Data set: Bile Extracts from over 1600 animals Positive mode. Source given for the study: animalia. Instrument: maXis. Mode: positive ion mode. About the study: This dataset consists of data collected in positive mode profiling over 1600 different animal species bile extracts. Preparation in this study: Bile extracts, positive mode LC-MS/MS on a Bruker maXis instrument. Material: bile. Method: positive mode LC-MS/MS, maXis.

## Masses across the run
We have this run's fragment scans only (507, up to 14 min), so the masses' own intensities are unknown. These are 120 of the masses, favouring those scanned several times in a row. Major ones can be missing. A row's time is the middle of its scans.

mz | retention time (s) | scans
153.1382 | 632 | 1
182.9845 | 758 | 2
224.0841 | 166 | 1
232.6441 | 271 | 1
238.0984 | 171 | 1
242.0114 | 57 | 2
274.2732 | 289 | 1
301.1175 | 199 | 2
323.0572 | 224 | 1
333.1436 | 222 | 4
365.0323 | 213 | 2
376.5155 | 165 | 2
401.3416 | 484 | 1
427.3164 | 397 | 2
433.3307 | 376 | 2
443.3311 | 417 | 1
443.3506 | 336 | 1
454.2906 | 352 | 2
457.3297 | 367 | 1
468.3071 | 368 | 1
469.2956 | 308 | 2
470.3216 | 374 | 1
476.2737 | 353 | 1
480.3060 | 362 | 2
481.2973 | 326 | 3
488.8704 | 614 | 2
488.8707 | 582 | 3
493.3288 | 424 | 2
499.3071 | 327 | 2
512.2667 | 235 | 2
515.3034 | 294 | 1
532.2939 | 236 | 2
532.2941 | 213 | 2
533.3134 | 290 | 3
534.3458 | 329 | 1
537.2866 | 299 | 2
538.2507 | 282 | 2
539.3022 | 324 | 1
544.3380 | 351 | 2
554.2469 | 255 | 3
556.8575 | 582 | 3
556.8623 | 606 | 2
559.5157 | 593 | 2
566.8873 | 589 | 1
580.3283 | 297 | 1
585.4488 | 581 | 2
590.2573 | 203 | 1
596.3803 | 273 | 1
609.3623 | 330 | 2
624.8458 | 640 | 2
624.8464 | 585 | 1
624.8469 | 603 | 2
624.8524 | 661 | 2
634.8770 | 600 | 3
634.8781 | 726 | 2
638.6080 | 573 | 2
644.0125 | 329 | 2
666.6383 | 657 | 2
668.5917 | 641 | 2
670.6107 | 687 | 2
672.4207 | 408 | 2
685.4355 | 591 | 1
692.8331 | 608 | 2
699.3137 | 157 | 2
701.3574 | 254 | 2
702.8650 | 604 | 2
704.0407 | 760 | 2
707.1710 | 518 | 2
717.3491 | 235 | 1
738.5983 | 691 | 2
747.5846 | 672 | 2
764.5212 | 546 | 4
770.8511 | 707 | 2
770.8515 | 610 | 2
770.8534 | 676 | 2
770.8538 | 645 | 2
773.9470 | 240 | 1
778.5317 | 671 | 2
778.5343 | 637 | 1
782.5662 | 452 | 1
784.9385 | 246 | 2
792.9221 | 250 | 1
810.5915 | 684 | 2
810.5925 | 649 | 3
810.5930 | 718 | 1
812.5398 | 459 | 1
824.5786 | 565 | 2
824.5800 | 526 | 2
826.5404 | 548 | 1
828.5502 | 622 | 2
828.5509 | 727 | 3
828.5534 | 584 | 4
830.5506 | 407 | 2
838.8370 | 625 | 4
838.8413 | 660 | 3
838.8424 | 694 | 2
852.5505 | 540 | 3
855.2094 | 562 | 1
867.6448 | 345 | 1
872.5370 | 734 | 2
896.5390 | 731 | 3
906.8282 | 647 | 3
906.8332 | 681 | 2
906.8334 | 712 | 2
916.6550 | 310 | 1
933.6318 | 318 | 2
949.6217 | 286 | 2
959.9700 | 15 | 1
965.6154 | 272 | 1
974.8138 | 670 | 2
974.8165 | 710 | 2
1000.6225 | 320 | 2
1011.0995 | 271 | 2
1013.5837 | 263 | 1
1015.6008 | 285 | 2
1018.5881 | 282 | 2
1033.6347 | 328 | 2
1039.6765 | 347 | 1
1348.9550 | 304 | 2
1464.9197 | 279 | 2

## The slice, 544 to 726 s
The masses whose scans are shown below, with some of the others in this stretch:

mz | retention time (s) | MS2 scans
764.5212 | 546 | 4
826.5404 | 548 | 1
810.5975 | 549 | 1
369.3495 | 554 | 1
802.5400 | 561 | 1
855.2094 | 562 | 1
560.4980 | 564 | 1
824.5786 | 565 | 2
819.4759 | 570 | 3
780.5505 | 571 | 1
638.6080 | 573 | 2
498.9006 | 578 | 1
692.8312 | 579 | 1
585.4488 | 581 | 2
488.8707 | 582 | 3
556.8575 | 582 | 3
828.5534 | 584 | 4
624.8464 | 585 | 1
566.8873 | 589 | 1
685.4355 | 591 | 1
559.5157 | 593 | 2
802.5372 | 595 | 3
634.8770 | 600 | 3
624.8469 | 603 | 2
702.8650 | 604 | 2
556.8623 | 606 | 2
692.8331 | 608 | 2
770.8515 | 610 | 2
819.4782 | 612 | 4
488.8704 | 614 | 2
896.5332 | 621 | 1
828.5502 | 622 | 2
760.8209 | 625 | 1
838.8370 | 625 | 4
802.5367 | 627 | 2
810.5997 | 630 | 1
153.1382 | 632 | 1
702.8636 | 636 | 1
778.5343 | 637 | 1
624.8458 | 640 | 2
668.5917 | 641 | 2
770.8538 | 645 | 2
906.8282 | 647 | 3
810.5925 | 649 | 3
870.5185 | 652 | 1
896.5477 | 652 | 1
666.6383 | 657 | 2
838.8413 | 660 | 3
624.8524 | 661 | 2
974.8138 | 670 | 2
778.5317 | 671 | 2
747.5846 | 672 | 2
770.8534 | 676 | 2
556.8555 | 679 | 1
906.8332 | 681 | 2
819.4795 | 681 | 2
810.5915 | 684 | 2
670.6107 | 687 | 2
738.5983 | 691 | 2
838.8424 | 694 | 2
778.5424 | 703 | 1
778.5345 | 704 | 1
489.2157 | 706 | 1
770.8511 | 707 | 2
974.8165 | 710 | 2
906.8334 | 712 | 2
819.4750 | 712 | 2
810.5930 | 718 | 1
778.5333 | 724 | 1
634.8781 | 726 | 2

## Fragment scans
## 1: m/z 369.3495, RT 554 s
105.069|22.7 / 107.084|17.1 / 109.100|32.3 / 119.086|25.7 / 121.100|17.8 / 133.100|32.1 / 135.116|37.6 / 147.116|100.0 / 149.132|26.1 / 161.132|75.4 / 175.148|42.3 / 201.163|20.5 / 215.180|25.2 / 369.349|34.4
Composition C27H45+; not identified further.
Peaks: 369.349 precursor | 215.180 C16H23+ | 201.163 C15H21+ | 175.148 C13H19+ | 161.132 C12H17+ | 149.132 C11H17+ | 147.116 C11H15+ | 135.116 C10H15+ | 133.100 C10H13+ | 121.100 C9H13+ | 119.086 C9H11+ | 109.100 C8H13+ | 105.069 C8H9+

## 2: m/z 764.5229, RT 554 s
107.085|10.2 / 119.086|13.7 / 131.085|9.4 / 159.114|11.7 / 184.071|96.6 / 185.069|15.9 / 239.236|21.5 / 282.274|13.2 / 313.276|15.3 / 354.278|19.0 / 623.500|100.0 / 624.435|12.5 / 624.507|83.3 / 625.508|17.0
Composition C43H75NO8P+; not identified further. Class: Glycerophospholipids.
Peaks: 624.507 C37H71NO4P+ | 624.435 C35H63NO6P+ | 239.236 C16H31O+ | 184.071 C5H15NO4P+ | 131.085 C10H11+ | 119.086 C9H11+ | 107.085 C8H11+

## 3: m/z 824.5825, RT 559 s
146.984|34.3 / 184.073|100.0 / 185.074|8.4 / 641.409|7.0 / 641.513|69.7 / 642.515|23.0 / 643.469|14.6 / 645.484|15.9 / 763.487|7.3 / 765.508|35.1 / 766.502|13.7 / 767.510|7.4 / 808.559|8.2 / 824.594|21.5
Best ion formula, uncertain: C44H84NNaO9P+.
Peaks: 766.502 C40H74NNaO9P+ loss of C4H10 | 765.508 C41H75NaO9P+ loss of C3H9N | 641.409 C33H63NaO8P+ | 146.984 C4H4O4P+

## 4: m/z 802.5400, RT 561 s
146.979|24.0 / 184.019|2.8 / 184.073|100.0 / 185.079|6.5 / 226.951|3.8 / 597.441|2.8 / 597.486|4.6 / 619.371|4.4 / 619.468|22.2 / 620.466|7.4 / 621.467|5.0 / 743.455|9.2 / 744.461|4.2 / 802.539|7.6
Composition C44H78NNaO8P+; not identified further. Class: Glycerophospholipids.
Peaks: 802.539 precursor | 743.455 C41H69NaO8P+ loss of C3H9N

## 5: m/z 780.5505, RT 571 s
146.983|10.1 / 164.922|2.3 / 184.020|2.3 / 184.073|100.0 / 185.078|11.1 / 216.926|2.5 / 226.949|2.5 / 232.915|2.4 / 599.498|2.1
Likely formula C44H78NO8P ([M+H]+, ion C44H79NO8P+). Class: Glycerophospholipids.
Peaks: 184.073 C5H15NO4P+ | 146.983 C4H4O4P+

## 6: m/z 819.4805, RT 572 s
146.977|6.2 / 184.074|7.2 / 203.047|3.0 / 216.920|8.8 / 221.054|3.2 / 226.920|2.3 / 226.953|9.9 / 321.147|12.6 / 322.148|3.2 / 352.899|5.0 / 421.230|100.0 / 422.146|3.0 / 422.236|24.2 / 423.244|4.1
Best ion formula, uncertain: C36H78NaO14P2+.

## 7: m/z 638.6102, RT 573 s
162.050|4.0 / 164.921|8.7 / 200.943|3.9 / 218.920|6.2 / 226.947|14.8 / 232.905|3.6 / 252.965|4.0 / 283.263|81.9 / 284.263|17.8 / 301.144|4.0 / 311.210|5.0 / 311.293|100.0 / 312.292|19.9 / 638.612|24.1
Best ion formula, uncertain: C40H80NO4+.
Peaks: 638.612 precursor | 312.292 C19H38NO2+ | 311.293 C20H39O2+ | 283.263 C18H35O2+

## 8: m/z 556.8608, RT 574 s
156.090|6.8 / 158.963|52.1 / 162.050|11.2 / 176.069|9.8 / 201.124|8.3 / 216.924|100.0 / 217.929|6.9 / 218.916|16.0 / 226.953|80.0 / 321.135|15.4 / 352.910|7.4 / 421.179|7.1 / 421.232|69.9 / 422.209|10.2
Reads as inorganic or metal-containing ion.

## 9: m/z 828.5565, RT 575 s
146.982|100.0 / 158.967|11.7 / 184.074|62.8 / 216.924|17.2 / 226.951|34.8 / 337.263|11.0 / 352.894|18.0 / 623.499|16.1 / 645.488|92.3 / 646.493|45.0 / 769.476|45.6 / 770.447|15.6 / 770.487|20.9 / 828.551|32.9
Composition C46H80NNaO8P+; not identified further. A better scan would help confirm this.
Peaks: 828.551 precursor | 769.476 C43H71NaO8P+ loss of C3H9N | 146.982 C2H5NaO4P+

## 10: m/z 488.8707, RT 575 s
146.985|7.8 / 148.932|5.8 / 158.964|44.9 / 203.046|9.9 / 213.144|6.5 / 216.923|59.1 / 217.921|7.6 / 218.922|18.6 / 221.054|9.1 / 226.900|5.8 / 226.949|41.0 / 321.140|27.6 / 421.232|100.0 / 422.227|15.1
Reads as inorganic or metal-containing ion. A better scan would help confirm this.

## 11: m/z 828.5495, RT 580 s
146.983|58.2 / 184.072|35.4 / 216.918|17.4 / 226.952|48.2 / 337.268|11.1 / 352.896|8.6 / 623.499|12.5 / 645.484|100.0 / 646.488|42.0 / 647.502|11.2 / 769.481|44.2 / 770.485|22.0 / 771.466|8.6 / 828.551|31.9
Composition C46H80NNaO8P+; not identified further. Class: Glycerophospholipids.
Peaks: 828.551 precursor | 769.481 C43H71NaO8P+ loss of C3H9N

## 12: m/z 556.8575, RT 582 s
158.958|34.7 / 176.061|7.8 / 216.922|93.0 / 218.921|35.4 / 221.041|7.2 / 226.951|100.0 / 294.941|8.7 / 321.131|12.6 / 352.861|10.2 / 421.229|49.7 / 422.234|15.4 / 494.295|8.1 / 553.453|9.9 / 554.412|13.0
Reads as inorganic or metal-containing ion. A better scan would help confirm this.

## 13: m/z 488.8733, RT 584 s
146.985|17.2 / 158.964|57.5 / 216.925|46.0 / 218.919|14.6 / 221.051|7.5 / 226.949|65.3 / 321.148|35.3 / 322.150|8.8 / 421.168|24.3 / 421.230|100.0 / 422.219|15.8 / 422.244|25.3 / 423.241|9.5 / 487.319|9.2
Reads as inorganic or metal-containing ion.

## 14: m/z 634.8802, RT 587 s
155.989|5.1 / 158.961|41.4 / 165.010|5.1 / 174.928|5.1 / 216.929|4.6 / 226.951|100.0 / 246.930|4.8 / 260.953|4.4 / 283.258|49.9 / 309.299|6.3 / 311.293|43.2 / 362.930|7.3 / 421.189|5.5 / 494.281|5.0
Reads as salt cluster ion.

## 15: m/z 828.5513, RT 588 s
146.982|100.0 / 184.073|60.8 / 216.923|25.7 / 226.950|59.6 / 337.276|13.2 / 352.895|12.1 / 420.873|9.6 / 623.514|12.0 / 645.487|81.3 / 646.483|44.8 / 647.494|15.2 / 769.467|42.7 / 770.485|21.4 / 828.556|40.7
A weak lead: PC 38:6, C46H80NO8P, [M+Na]+. This ion alone may not settle the call.
Peaks: 828.556 precursor | 146.982 C2H5NaO4P+

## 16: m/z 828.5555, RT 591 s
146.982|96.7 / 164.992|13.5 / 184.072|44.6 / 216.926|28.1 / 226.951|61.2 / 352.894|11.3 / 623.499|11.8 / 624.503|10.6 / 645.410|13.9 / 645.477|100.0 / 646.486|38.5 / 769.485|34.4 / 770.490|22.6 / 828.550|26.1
Best ion formula, uncertain: C46H80NNaO8P+. This ion alone may not settle the call.
Peaks: 828.550 precursor | 769.485 C43H71NaO8P+ loss of C3H9N | 164.992 C2H7NaO5P+ | 146.982 C2H5NaO4P+

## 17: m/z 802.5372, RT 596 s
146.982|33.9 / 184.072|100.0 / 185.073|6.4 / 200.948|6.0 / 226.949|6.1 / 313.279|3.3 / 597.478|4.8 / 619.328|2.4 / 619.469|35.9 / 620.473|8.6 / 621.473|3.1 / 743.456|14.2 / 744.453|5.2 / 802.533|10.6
Composition C44H78NNaO8P+; not identified further.
Peaks: 802.533 precursor | 744.453 C40H68NNaO8P+ loss of C4H10 | 743.456 C41H69NaO8P+ loss of C3H9N | 146.982 C2H5NaO4P+

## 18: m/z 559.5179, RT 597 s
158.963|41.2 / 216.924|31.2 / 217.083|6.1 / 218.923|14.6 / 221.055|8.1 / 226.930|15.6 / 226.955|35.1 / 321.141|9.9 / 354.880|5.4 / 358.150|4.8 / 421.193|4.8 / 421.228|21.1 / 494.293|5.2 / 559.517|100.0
Reads as inorganic or metal-containing ion. A better scan would help confirm this.

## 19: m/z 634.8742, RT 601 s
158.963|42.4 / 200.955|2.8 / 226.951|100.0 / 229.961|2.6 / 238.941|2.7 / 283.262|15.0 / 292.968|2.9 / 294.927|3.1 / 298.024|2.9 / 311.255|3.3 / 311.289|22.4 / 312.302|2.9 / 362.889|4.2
Reads as salt cluster ion.

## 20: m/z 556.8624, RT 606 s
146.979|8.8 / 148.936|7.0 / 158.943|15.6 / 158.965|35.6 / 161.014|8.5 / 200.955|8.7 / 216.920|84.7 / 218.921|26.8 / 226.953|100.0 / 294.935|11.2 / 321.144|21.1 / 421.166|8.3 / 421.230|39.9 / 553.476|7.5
Reads as inorganic or metal-containing ion.

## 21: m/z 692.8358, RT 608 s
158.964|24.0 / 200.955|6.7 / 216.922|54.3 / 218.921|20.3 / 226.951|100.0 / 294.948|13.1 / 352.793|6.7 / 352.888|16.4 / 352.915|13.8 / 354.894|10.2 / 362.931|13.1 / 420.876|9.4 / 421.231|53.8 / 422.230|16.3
Reads as inorganic or metal-containing ion.

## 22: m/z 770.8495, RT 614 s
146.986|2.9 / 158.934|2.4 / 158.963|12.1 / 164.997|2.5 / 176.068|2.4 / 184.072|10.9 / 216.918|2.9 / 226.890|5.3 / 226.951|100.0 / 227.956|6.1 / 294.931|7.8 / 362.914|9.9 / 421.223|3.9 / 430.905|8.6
Reads as salt cluster ion.

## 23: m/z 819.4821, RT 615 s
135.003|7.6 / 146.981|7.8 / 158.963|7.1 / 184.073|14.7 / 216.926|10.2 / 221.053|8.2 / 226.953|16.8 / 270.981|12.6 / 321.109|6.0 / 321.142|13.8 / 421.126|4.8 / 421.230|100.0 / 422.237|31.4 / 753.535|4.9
Best ion formula, uncertain: C36H78NaO14P2+.

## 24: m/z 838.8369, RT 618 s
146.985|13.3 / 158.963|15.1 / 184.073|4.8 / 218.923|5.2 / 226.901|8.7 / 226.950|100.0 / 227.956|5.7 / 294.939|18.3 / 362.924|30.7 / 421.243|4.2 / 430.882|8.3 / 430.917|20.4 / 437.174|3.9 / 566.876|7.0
Reads as salt cluster ion.

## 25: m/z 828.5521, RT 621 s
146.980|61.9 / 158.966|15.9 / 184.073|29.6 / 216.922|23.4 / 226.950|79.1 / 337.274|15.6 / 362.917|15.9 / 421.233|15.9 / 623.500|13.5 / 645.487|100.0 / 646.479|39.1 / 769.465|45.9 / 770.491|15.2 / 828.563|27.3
Composition C46H80NNaO8P+; not identified further. A better scan would help confirm this.

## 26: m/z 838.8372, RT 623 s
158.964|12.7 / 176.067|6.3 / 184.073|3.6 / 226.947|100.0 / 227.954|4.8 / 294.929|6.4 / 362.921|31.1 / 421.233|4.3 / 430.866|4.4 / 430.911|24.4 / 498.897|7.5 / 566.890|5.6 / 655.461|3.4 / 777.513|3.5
Reads as salt cluster ion.

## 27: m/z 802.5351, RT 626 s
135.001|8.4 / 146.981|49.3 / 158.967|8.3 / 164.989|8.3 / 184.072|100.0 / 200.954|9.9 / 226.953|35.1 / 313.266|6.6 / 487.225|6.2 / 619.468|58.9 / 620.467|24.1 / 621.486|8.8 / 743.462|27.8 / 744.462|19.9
Probably PC 38:8, C46H76NO8P, as [M+H]+.
Peaks: 744.462 C42H67NO8P+ loss of C4H10 | 743.462 C43H68O8P+ loss of C3H9N | 487.225 C27H36O6P+ | 184.072 C5H15NO4P+

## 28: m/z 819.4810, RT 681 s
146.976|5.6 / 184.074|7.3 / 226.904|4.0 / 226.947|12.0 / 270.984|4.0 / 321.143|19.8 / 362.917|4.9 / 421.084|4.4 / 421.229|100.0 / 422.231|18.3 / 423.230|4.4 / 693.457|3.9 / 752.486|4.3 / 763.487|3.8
Composition C36H78NaO14P2+; not identified further. Class: Organic phosphoric acids and derivatives.

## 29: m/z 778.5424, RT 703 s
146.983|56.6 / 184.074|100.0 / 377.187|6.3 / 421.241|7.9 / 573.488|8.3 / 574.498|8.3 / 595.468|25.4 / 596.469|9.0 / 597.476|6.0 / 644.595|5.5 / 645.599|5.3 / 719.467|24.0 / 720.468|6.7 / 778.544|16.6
Likely formula C44H76NO8P ([M+H]+, ion C44H77NO8P+). Class: Glycerophospholipids.
Peaks: 778.544 precursor | 719.467 C41H68O8P+ loss of C3H9N | 573.488 C37H65O4+ | 146.983 C4H4O4P+

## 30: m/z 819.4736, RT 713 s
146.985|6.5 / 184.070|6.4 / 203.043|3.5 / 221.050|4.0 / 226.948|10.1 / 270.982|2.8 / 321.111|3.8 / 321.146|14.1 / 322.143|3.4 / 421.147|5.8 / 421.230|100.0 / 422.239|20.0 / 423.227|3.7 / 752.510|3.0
Composition C36H78NaO14P2+; not identified further. Class: Organic phosphoric acids and derivatives.
Peaks: 146.985 C4H4O4P+

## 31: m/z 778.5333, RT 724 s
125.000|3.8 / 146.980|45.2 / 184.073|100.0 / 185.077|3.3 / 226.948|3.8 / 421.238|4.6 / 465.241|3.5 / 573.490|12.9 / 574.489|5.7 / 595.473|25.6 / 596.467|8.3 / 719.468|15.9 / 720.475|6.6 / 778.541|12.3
[M+H]+ of PC 36:6, C44H76NO8P.
Peaks: 778.541 precursor | 719.468 C41H68O8P+ loss of C3H9N | 573.490 C37H65O4+ | 184.073 C5H15NO4P+

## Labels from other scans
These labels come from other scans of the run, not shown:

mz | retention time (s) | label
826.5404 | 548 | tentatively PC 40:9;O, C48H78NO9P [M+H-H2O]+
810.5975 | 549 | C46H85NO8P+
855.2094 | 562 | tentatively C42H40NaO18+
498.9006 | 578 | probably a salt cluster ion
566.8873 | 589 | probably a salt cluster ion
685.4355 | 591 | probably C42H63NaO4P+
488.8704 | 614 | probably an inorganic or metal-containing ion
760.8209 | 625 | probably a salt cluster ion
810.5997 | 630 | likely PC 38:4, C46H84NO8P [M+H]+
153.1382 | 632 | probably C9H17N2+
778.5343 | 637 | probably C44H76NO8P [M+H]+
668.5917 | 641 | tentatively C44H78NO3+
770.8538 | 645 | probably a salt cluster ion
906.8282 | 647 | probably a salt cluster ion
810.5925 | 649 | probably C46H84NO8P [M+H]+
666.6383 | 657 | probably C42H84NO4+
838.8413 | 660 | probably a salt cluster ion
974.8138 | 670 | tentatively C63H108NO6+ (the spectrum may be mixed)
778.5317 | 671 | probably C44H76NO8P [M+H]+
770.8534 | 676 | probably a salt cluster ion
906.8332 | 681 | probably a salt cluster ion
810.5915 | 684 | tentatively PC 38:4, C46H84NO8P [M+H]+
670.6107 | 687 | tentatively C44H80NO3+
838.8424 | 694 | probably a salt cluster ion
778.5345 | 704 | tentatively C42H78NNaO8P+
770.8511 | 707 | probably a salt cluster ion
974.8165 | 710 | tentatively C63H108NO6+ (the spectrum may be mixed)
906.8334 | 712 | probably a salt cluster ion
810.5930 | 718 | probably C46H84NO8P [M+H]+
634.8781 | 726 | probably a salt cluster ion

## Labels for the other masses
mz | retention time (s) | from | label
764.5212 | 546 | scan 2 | C43H75NO8P+
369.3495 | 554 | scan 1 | C27H45+
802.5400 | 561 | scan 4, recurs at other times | C44H78NNaO8P+ (perhaps background, or a peak's tail)
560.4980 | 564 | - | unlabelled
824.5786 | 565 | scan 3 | tentatively C44H84NNaO9P+
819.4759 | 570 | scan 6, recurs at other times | tentatively C36H78NaO14P2+ (perhaps background, or a peak's tail)
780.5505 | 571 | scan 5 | probably C44H78NO8P [M+H]+
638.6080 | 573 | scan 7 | tentatively C40H80NO4+
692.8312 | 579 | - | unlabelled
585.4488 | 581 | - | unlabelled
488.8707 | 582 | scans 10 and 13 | probably an inorganic or metal-containing ion
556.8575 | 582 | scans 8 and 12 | probably an inorganic or metal-containing ion
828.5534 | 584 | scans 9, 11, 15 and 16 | tentatively PC 38:6, C46H80NO8P [M+Na]+
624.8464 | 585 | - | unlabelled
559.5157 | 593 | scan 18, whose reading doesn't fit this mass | unlabelled
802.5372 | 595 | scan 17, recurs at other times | C44H78NNaO8P+ (perhaps background, or a peak's tail)
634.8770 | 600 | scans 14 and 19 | probably a salt cluster ion
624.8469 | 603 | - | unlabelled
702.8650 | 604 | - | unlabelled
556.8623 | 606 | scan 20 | probably an inorganic or metal-containing ion
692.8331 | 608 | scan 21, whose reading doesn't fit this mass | unlabelled
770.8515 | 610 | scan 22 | probably a salt cluster ion
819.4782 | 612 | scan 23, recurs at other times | tentatively C36H78NaO14P2+ (perhaps background, or a peak's tail)
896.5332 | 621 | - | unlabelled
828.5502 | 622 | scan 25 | probably C46H80NNaO8P+
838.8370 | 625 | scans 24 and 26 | probably a salt cluster ion
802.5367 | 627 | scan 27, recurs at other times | likely PC 38:8, C46H76NO8P [M+H]+ (perhaps background, or a peak's tail)
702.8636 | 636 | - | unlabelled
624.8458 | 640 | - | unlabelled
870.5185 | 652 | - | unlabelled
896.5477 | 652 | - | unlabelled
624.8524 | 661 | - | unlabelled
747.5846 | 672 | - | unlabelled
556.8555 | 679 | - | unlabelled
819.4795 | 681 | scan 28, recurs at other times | C36H78NaO14P2+ (perhaps background, or a peak's tail)
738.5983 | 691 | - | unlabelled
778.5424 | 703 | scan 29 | probably C44H76NO8P [M+H]+
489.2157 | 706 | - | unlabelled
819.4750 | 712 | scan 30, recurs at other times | C36H78NaO14P2+ (perhaps background, or a peak's tail)
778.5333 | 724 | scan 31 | PC 36:6, C44H76NO8P [M+H]+